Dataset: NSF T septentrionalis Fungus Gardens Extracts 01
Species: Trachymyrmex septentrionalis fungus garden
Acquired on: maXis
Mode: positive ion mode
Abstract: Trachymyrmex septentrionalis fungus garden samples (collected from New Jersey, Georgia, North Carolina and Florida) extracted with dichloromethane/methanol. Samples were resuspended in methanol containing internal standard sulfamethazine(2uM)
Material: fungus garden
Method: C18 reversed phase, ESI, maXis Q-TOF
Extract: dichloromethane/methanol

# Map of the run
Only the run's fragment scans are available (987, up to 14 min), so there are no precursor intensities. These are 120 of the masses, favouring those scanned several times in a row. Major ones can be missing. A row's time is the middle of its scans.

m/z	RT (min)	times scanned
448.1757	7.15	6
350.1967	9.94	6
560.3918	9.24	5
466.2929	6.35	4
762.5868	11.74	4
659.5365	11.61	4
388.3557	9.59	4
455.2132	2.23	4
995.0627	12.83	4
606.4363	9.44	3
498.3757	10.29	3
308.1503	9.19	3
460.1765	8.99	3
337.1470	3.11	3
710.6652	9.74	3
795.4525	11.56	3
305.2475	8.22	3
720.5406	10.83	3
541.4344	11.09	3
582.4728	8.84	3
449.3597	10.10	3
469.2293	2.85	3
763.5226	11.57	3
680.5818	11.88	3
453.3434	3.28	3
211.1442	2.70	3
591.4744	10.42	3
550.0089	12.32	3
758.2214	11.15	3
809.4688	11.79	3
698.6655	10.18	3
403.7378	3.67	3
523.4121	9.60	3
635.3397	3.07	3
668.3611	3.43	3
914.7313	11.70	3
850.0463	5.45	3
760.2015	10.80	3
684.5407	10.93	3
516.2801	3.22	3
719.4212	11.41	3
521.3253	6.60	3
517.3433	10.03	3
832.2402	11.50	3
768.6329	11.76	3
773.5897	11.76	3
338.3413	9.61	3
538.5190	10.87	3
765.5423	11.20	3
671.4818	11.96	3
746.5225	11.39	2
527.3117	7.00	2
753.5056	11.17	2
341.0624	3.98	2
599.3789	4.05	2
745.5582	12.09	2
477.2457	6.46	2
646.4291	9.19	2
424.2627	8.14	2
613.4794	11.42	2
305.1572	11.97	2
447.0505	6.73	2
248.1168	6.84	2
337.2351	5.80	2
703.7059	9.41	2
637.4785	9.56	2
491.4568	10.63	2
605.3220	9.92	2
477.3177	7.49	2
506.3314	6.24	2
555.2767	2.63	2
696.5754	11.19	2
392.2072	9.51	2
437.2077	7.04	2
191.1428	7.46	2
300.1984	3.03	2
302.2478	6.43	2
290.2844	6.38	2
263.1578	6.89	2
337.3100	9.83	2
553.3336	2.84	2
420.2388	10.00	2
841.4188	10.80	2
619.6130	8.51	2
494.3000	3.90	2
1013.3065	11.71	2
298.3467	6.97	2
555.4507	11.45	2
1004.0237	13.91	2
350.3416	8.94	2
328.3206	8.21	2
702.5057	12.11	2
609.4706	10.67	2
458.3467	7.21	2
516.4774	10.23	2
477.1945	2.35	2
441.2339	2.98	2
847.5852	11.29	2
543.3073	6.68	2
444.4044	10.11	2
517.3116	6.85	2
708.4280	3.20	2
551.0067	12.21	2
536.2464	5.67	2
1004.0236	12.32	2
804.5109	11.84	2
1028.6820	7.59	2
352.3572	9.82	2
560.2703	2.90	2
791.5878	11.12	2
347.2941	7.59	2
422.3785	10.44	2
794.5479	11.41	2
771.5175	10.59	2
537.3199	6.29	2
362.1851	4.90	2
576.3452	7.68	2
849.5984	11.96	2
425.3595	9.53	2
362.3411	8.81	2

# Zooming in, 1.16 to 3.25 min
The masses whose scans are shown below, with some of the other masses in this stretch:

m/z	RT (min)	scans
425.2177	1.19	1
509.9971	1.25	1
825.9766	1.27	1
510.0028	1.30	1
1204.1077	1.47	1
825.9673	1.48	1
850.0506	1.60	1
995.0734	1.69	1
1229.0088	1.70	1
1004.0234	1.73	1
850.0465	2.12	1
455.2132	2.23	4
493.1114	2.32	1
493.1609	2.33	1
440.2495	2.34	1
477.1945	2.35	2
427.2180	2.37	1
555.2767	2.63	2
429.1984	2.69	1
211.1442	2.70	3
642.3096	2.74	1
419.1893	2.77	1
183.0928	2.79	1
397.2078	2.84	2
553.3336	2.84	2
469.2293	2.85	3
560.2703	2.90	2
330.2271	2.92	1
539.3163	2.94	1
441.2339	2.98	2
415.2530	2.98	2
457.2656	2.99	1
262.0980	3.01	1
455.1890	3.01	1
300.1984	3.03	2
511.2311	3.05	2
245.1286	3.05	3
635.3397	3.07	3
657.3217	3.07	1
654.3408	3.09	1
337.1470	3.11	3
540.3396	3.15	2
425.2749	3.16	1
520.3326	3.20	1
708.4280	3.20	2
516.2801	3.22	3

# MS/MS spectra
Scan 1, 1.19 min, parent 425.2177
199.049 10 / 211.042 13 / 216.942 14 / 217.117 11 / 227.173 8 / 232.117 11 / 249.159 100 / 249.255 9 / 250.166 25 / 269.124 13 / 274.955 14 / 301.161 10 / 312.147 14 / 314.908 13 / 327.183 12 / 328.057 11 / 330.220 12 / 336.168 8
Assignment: Best ion formula, uncertain: C23H29N4O4+.
Annotated peaks: m/z 217.117 C9H17N2O4+ | m/z 249.159 C14H21N2O2+ (C9H8N2O2 lost) | m/z 269.124 C11H17N4O4+ (C12H12 lost) | m/z 312.147 C18H20N2O3+• | m/z 327.183 C20H25NO3+•
Possible structures for C23H28N4O4 [M+H]+ (probability): COc1ccccc1N1CCN(CC(O)COc2cccc(-c3nnc(C)o3)c2)CC1 0.11 | none of these 0.89

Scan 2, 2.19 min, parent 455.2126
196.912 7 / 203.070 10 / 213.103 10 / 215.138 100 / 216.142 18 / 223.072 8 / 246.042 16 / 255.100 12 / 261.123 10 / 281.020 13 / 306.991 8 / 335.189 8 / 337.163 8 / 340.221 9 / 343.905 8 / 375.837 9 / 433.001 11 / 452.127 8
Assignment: Ion C20H31N4O8+, likely [M+H]+ of C20H30N4O8; structure open. Likely class: Polypeptides. A better scan would help confirm this.
Annotated peaks: m/z 203.070 C12H11O3+ | m/z 215.138 C10H19N2O3+ | m/z 223.072 C10H11N2O4+ | m/z 261.123 C14H17N2O3+ (C6H14N2O5 lost) | m/z 340.221 C17H30N3O4+ (C3HNO4 lost)
Possible structures (probability): CC(C)C(NC(=O)C1CCCN1C(=O)C(CCC(=O)O)NC(=O)C1CCC(=O)N1)C(=O)O as [M+H]+ (in silico) 0.16 | CC(C)C(NC(=O)C1CCCN1C(=O)C(CCC(=O)O)NC(=O)C(N)CCC(=O)O)C(=O)O as [M+H-H2O]+ (in silico) 0.03 | none of these 0.81

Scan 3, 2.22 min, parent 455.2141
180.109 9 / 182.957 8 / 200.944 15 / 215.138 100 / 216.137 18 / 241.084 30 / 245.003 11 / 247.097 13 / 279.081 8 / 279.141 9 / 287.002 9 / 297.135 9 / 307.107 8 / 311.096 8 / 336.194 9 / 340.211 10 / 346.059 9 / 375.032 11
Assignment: Ion C20H31N4O8+, likely [M+H]+ of C20H30N4O8; structure open. Likely class: Polypeptides. A better scan would help confirm this.
Annotated peaks: m/z 215.138 C10H19N2O3+ | m/z 216.137 C14H18NO+ | m/z 241.084 C13H11N3O2+• | m/z 245.003 C7H5N2O8+ | m/z 279.081 C9H15N2O8+ (C11H16N2 lost) | m/z 307.107 C18H15N2O3+ | m/z 340.211 C18H30NO5+ (C2HN3O3 lost)
Possible structures (probability): CC(C)C(NC(=O)C1CCCN1C(=O)C(CCC(=O)O)NC(=O)C1CCC(=O)N1)C(=O)O as [M+H]+ (in silico) 0.16 | CC(C)C(NC(=O)C1CCCN1C(=O)C(CCC(=O)O)NC(=O)C(N)CCC(=O)O)C(=O)O as [M+H-H2O]+ (in silico) 0.03 | none of these 0.81

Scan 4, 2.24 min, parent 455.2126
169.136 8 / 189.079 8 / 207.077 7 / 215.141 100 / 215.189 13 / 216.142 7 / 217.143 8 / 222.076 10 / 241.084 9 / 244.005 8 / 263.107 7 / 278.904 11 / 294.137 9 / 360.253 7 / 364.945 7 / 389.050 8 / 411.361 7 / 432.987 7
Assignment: Ion C20H31N4O8+, likely [M+H]+ of C20H30N4O8; structure open. Likely class: Polypeptides. A better scan would help confirm this.
Annotated peaks: m/z 215.141 C13H17N3+• | m/z 222.076 C11H12NO4+ | m/z 263.107 C18H15O2+
Possible structures (probability): CC(C)C(NC(=O)C1CCCN1C(=O)C(CCC(=O)O)NC(=O)C1CCC(=O)N1)C(=O)O as [M+H]+ (in silico) 0.16 | CC(C)C(NC(=O)C1CCCN1C(=O)C(CCC(=O)O)NC(=O)C(N)CCC(=O)O)C(=O)O as [M+H-H2O]+ (in silico) 0.03 | none of these 0.81

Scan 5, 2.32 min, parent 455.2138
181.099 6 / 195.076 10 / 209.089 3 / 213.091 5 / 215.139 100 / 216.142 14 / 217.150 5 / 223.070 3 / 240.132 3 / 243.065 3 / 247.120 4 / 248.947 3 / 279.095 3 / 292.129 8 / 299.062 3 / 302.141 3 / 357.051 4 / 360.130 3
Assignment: Ion C20H31N4O8+, likely [M+H]+ of C20H30N4O8; structure open. Likely class: Polypeptides.
Annotated peaks: m/z 195.076 C9H11N2O3+ | m/z 213.091 C14H13O2+ | m/z 215.139 C10H19N2O3+ | m/z 292.129 C14H18N3O4+ (C6H13NO4 lost)
Possible structures (probability): CC(C)C(NC(=O)C1CCCN1C(=O)C(CCC(=O)O)NC(=O)C1CCC(=O)N1)C(=O)O as [M+H]+ (in silico) 0.20 | CC(C)C(NC(=O)C1CCCN1C(=O)C(CCC(=O)O)NC(=O)C(N)CCC(=O)O)C(=O)O as [M+H-H2O]+ (in silico) 0.03 | none of these 0.77

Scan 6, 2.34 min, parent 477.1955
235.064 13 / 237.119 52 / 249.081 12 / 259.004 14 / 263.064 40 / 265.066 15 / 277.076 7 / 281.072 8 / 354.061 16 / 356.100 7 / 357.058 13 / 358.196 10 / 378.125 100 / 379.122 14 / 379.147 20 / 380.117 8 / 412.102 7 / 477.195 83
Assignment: Ion C20H30N4NaO8+, likely [M+Na]+ of C20H30N4O8; structure open. Likely class: Polypeptides. This ion alone may not settle the call.
Annotated peaks: m/z 235.064 C4H12N4NaO6+ | m/z 237.119 C7H17N4O5+ | m/z 249.081 C5H14N4NaO6+ | m/z 259.004 C5H6N3NaO8+• | m/z 263.064 C10H12N2NaO5+ | m/z 265.066 C8H13N2O8+ | m/z 277.076 C6H14N4NaO7+ | m/z 281.072 C7H13N4O8+ (C13H17Na lost) | m/z 379.122 C14H20N4NaO7+ (C6H10O lost) | m/z 379.147 C16H24N2NaO7+ (C4H6N2O lost) | m/z 477.195 precursor

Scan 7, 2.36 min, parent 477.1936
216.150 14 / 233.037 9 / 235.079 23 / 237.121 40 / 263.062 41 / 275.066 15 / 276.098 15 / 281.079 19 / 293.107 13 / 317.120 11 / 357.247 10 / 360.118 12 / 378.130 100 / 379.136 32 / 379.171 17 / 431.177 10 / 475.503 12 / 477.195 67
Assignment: Ion C20H30N4NaO8+, likely [M+Na]+ of C20H30N4O8; structure open. This ion alone may not settle the call.
Annotated peaks: m/z 216.150 C13H18N3+ | m/z 237.121 C10H18N2NaO3+ | m/z 263.062 C7H11N4O7+ | m/z 275.066 C13H11N2O5+ | m/z 276.098 C13H14N3O4+ | m/z 281.079 C15H14NaO4+ (C5H16N4O4 lost) | m/z 293.107 C7H18N4NaO7+ (C13H12O lost) | m/z 360.118 C17H18N3O6+ | m/z 378.130 C17H20N3O7+ | m/z 477.195 precursor

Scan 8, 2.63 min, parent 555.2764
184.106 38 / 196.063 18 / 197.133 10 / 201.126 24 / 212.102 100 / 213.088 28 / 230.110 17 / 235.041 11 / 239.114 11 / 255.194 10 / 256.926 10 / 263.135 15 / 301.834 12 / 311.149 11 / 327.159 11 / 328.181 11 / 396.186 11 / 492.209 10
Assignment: Best ion formula, uncertain: C24H39N6O9+.
Annotated peaks: m/z 184.106 C6H12N6O+• | m/z 196.063 C12H8N2O+• | m/z 197.133 C15H17+ | m/z 201.126 C12H15N3+• | m/z 212.102 C9H14N3O3+ | m/z 213.088 C10H9N6+ | m/z 239.114 C10H15N4O3+ | m/z 263.135 C9H19N4O5+ | m/z 311.149 C16H23O6+ | m/z 327.159 C20H23O4+ | m/z 396.186 C17H26N5O6+ (C7H13NO3 lost) | m/z 492.209 C22H30N5O8+

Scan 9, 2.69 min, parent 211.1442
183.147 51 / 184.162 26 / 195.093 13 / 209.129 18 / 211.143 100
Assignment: Ion C11H19N2O2+, likely [M+H]+ of C11H18N2O2; structure open.

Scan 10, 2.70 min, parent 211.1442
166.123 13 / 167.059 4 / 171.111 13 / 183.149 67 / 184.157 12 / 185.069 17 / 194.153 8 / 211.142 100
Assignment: Candidate ion formulas, none certain: C11H19N2O2+, score 0.23. Neutral losses: CO to 183.149, CH3NO to 166.123.

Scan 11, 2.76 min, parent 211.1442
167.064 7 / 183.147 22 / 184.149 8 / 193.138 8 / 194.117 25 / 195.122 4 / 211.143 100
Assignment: Composition C11H19N2O2+; not identified further.

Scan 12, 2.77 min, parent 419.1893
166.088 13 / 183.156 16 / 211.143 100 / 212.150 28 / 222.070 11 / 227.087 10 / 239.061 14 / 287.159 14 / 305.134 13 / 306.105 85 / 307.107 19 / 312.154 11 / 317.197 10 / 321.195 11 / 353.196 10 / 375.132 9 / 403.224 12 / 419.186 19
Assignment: Best ion formula, uncertain: C18H28N4NaO6+. This ion alone may not settle the call.
Annotated peaks: m/z 211.143 C11H19N2O2+ | m/z 222.070 C4H13N3NaO6+ (C14H15N lost) | m/z 287.159 C13H23N2O5+ (C5H5N2NaO lost) | m/z 305.134 C13H20N3NaO4+• | m/z 306.105 C12H17N3NaO5+ (C6H11NO lost) | m/z 312.154 C14H22N3O5+ (C4H6NNaO lost) | m/z 317.197 C17H25N4O2+ (CH3NaO4 lost) | m/z 419.186 precursor

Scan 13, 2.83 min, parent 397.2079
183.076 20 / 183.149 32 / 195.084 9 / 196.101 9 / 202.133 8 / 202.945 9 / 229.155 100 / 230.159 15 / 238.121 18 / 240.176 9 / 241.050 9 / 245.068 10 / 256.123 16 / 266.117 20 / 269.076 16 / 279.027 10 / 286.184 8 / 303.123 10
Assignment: Best ion formula, uncertain: C18H29N4O6+.
Annotated peaks: m/z 183.076 C8H11N2O3+ | m/z 183.149 C10H19N2O+ | m/z 202.133 C12H16N3+ (C6H13NO6 lost) | m/z 229.155 C11H21N2O3+ (C7H8N2O3 lost) | m/z 238.121 C13H18O4+• | m/z 266.117 C17H16NO2+ | m/z 269.076 C11H13N2O6+ (C7H16N2 lost)

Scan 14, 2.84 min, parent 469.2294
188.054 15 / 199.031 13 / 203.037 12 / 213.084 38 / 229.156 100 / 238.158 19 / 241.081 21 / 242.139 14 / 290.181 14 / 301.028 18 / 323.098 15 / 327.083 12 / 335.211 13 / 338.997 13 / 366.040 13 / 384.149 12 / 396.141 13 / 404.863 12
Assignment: Best ion formula, uncertain: C21H33N4O8+.
Annotated peaks: m/z 188.054 C5H8N4O4+• | m/z 229.156 C14H19N3+• | m/z 238.158 C17H20N+ | m/z 241.081 C10H13N2O5+ | m/z 242.139 C12H20NO4+ | m/z 323.098 C13H15N4O6+ (C8H18O2 lost) | m/z 327.083 C13H15N2O8+ (C8H18N2 lost) | m/z 396.141 C17H22N3O8+ (C4H11N lost)

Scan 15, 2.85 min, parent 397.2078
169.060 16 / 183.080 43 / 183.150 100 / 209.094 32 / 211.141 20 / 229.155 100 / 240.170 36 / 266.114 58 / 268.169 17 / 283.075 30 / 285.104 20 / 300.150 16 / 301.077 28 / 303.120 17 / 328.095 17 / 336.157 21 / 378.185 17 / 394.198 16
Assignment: Best ion formula, uncertain: C18H29N4O6+.

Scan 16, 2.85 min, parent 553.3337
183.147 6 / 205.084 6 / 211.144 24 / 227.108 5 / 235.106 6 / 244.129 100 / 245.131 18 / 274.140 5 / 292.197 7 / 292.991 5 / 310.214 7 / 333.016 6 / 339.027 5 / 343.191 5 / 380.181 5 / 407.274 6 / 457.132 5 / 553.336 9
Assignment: Best ion formula, uncertain: C26H45N6O7+.
Annotated peaks: m/z 205.084 C8H9N6O+ | m/z 211.144 C11H19N2O2+ | m/z 244.129 C10H18N3O4+ | m/z 274.140 C11H20N3O5+ | m/z 292.197 C11H26N5O4+ | m/z 343.191 C21H27O4+ | m/z 380.181 C18H26N3O6+ (C8H19N3O lost) | m/z 553.336 precursor
Possible structures for C26H44N6O7 [M+H]+ (probability): CC(C)CC(N)C(=O)N1CCCC1C(=O)NC(C(=O)N1CCCC1C(=O)NC(CCC(N)=O)C(=O)O)C(C)C 0.19 | none of these 0.81

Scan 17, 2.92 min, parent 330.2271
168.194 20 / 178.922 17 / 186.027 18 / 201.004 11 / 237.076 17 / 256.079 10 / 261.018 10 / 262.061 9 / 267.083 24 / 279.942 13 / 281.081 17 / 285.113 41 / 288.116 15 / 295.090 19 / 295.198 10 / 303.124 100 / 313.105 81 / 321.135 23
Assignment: Best ion formula, uncertain: C17H32NO5+. Some main peaks are unassigned, so the spectrum may be mixed.

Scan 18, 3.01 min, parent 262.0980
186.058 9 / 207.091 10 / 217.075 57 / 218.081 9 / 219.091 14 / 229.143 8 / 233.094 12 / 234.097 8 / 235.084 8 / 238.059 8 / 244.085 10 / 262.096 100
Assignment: Candidate ion formulas, none certain: C16H12N3O+, score 0.65. The first would be C16H11N3O as [M+H]+. Assuming C16H12N3O+: peaks explained: 219.091 C15H11N2+, 217.075 C15H9N2+, 207.091 C14H11N2+.

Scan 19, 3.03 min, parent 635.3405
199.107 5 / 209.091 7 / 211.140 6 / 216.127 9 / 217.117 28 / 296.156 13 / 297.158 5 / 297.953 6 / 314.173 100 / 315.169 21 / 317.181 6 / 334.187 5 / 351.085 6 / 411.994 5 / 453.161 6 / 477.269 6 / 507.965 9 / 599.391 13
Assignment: Ion C30H47N6O9+, likely [M+H]+ of C30H46N6O9; structure open. A better scan would help confirm this.
Annotated peaks: m/z 211.140 C6H19N4O4+ | m/z 296.156 C9H22N5O6+ | m/z 317.181 C13H25N4O5+ | m/z 334.187 C16H24N5O3+ | m/z 453.161 C19H25N4O9+ (C11H22N2 lost) | m/z 477.269 C24H37N4O6+ (C6H10N2O3 lost)
Possible structures for C30H46N6O9 [M+H]+ (probability): CC(C)CC(NC(=O)C1CCCN1C(=O)C1CCC(=O)N1)C(=O)N1CCCC1C(=O)N1CCCC1C(=O)NC(C(=O)O)C(C)O (in silico) 0.11 | none of these 0.89

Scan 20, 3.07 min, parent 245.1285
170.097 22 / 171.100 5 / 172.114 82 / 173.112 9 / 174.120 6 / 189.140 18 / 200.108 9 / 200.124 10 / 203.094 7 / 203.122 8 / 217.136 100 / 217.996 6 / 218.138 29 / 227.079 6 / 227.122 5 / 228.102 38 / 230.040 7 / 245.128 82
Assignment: Neutral losses: NH3 to 228.102, C2H5NO2 to 170.097.

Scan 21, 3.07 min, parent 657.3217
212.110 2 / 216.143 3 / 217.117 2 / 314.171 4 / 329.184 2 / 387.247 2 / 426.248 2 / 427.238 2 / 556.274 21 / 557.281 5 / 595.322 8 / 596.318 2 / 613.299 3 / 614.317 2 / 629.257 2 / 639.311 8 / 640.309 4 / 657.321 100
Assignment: Appears at about the same time as scan 19, and the two masses fit one molecule, C30H46N6O9, as [M+H]+ there and [M+Na]+ here. That would make the ion C30H46N6NaO9+.
Annotated peaks: m/z 216.143 C6H19N5NaO2+ | m/z 217.117 C8H14N6Na+ | m/z 329.184 C17H26N2NaO3+ | m/z 595.322 C29H44N6NaO6+ (CH2O3 lost) | m/z 614.317 C29H45N5NaO8+ (HNCO lost) | m/z 639.311 C30H44N6NaO8+ (H2O lost) | m/z 657.321 precursor

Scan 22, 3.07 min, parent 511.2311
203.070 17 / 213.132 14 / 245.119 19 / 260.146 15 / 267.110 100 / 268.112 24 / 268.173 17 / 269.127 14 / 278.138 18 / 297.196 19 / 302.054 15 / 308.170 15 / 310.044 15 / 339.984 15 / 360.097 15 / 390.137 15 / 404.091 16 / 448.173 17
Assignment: Best ion formula, uncertain: C28H32N4NaO4+. This ion alone may not settle the call.
Annotated peaks: m/z 203.070 C12H11O3+ | m/z 213.132 C7H18N4NaO2+ | m/z 245.119 C18H15N+• | m/z 267.110 C14H16N2NaO2+ | m/z 269.127 C14H18N2NaO2+ | m/z 278.138 C15H20NO4+ | m/z 297.196 C19H25N2O+ | m/z 360.097 C20H14N3O4+ (C8H18NNa lost)

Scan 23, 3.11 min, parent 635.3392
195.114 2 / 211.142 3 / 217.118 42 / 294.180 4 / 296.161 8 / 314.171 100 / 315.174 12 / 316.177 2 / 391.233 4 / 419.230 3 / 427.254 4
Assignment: Ion C30H47N6O9+, likely [M+H]+ of C30H46N6O9; structure open. Likely class: Polypeptides.
Annotated peaks: m/z 217.118 C9H17N2O4+ | m/z 294.180 C15H24N3O3+ | m/z 296.161 C14H22N3O4+ | m/z 314.171 C14H24N3O5+
Possible structures for C30H46N6O9 [M+H]+ (probability): CC(C)CC(NC(=O)C1CCCN1C(=O)C1CCC(=O)N1)C(=O)N1CCCC1C(=O)N1CCCC1C(=O)NC(C(=O)O)C(C)O (in silico) 0.13 | CCC(C)C(NC(=O)C1CCCN1C(=O)C1CCC(=O)N1)C(=O)N1CCCC1C(=O)N1CCCC1C(=O)NC(C(=O)O)C(C)O (in silico) 0.03 | none of these 0.84

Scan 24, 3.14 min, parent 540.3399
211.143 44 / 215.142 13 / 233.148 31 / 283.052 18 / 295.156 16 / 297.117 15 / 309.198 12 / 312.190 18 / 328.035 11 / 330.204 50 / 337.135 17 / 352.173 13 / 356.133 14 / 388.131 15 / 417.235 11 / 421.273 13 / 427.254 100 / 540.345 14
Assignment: Ion C26H46N5O7+, likely [M+H]+ of C26H45N5O7; structure open. A better scan would help confirm this.
Annotated peaks: m/z 211.143 C11H19N2O2+ | m/z 215.142 C13H17N3+• | m/z 312.190 C15H26N3O4+ | m/z 352.173 C16H24N4O5+• | m/z 356.133 C14H20N4O7+• | m/z 417.235 C18H33N4O7+ (C8H13N lost) | m/z 427.254 C20H35N4O6+ (C6H11NO lost)
Possible structures for C26H45N5O7 [M+H]+ (probability): CCC(C)C(N)C(=O)N1CCCC1C(=O)N1CCCC1C(=O)NC(C(=O)NC(C(=O)O)C(C)O)C(C)CC (in silico) 0.08 | CCC(C)C(N)C(=O)N1CCCC1C(=O)N1CCCC1C(=O)NC(CC(C)C)C(=O)NC(C(=O)O)C(C)O 0.05 | none of these 0.87

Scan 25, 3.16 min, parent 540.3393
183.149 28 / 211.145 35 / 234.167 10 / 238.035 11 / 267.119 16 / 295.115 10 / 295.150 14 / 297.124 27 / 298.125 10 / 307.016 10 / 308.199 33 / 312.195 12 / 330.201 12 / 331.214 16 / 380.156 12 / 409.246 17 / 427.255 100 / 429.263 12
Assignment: Ion C26H46N5O7+, likely [M+H]+ of C26H45N5O7; structure open. A better scan would help confirm this.
Annotated peaks: m/z 183.149 C10H19N2O+ | m/z 267.119 C9H19N2O7+ | m/z 295.115 C13H17N3O5+• | m/z 295.150 C11H23N2O7+ | m/z 297.124 C17H17N2O3+ | m/z 308.199 C18H28O4+• | m/z 330.201 C15H28N3O5+ | m/z 380.156 C18H24N2O7+• | m/z 427.255 C20H35N4O6+ (C6H11NO lost) | m/z 429.263 C24H35N3O4+•
Possible structures for C26H45N5O7 [M+H]+ (probability): CCC(C)C(N)C(=O)N1CCCC1C(=O)N1CCCC1C(=O)NC(C(=O)NC(C(=O)O)C(C)O)C(C)CC (in silico) 0.08 | CCC(C)C(N)C(=O)N1CCCC1C(=O)N1CCCC1C(=O)NC(CC(C)C)C(=O)NC(C(=O)O)C(C)O 0.05 | none of these 0.87

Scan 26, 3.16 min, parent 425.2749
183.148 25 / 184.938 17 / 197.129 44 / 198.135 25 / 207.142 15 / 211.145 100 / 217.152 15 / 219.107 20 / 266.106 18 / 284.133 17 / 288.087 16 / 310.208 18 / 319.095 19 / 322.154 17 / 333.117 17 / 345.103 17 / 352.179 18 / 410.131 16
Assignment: Best ion formula, uncertain: C21H37N4O5+. Some main peaks are unassigned, so the spectrum may be mixed.

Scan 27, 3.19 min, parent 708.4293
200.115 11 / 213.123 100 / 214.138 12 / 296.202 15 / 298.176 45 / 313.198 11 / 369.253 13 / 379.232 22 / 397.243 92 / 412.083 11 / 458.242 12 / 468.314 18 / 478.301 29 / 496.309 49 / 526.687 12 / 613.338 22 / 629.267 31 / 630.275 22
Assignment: Best ion formula, uncertain: C34H58N7O9+. A better scan would help confirm this.
Annotated peaks: m/z 200.115 C7H14N5O2+ | m/z 213.123 C10H17N2O3+ | m/z 298.176 C14H24N3O4+ | m/z 313.198 C13H25N6O3+ | m/z 369.253 C23H33N2O2+ | m/z 412.083 C13H14N7O9+ | m/z 458.242 C25H34N2O6+• | m/z 496.309 C19H42N7O8+
Possible structures for C34H57N7O9 [M+H]+ (probability): CC(C)C(NC(=O)C(NC(=O)C1CCCN1C(=O)C(N)C(C)O)C(C)C)C(=O)NC(C(=O)N1CCCC1C(=O)N1CCCC1C(=O)O)C(C)C 0.23 | none of these 0.77

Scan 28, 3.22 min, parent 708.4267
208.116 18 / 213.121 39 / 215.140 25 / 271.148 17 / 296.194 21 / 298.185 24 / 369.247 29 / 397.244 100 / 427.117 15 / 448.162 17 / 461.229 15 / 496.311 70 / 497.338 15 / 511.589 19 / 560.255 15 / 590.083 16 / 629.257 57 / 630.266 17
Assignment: Best ion formula, uncertain: C34H58N7O9+. A better scan would help confirm this.
Annotated peaks: m/z 213.121 C8H15N5O2+• | m/z 271.148 C21H19+ | m/z 298.185 C12H28NO7+ | m/z 461.229 C24H33N2O7+ | m/z 496.311 C24H42N5O6+
Possible structures for C34H57N7O9 [M+H]+ (probability): CC(C)C(NC(=O)C(NC(=O)C1CCCN1C(=O)C(N)C(C)O)C(C)C)C(=O)NC(C(=O)N1CCCC1C(=O)N1CCCC1C(=O)O)C(C)C 0.23 | none of these 0.77

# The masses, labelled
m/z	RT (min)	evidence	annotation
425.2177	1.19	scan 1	tentatively C23H29N4O4+
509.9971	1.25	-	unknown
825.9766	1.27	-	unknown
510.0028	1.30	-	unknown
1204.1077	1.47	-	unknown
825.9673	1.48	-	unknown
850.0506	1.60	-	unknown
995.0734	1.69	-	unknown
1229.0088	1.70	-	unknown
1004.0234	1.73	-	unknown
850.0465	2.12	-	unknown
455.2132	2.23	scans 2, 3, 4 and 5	probably C20H30N4O8 [M+H]+
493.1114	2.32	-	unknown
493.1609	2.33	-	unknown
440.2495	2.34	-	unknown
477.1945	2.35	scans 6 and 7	probably C20H30N4O8 [M+Na]+
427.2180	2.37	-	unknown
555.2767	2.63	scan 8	tentatively C24H39N6O9+
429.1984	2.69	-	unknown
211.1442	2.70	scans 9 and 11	probably C11H18N2O2 [M+H]+
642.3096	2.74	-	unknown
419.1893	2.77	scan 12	tentatively C18H28N4NaO6+
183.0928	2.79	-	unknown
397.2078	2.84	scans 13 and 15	tentatively C18H29N4O6+
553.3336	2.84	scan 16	tentatively C26H45N6O7+
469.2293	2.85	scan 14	tentatively C21H33N4O8+
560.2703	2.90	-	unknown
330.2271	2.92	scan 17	tentatively C17H32NO5+ (the spectrum may be mixed)
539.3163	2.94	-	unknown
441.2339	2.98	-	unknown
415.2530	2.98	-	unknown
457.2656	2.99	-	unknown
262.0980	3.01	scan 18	unknown
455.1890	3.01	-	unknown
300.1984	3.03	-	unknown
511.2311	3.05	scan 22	tentatively C28H32N4NaO4+
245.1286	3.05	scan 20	unknown
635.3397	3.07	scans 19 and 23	probably C30H46N6O9 [M+H]+
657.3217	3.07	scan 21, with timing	probably [M+Na]+ of the molecule that gives 635.3397 (C30H46N6O9)
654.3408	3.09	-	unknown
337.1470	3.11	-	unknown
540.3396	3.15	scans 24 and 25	probably C26H45N5O7 [M+H]+
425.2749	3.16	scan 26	tentatively C21H37N4O5+ (the spectrum may be mixed)
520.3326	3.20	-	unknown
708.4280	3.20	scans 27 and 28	tentatively C34H58N7O9+
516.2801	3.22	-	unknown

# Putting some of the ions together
- At 3.07 min, 2 masses probably come from one molecule, C30H46N6O9: 635.3397 [M+H]+ and 657.3217 [M+Na]+.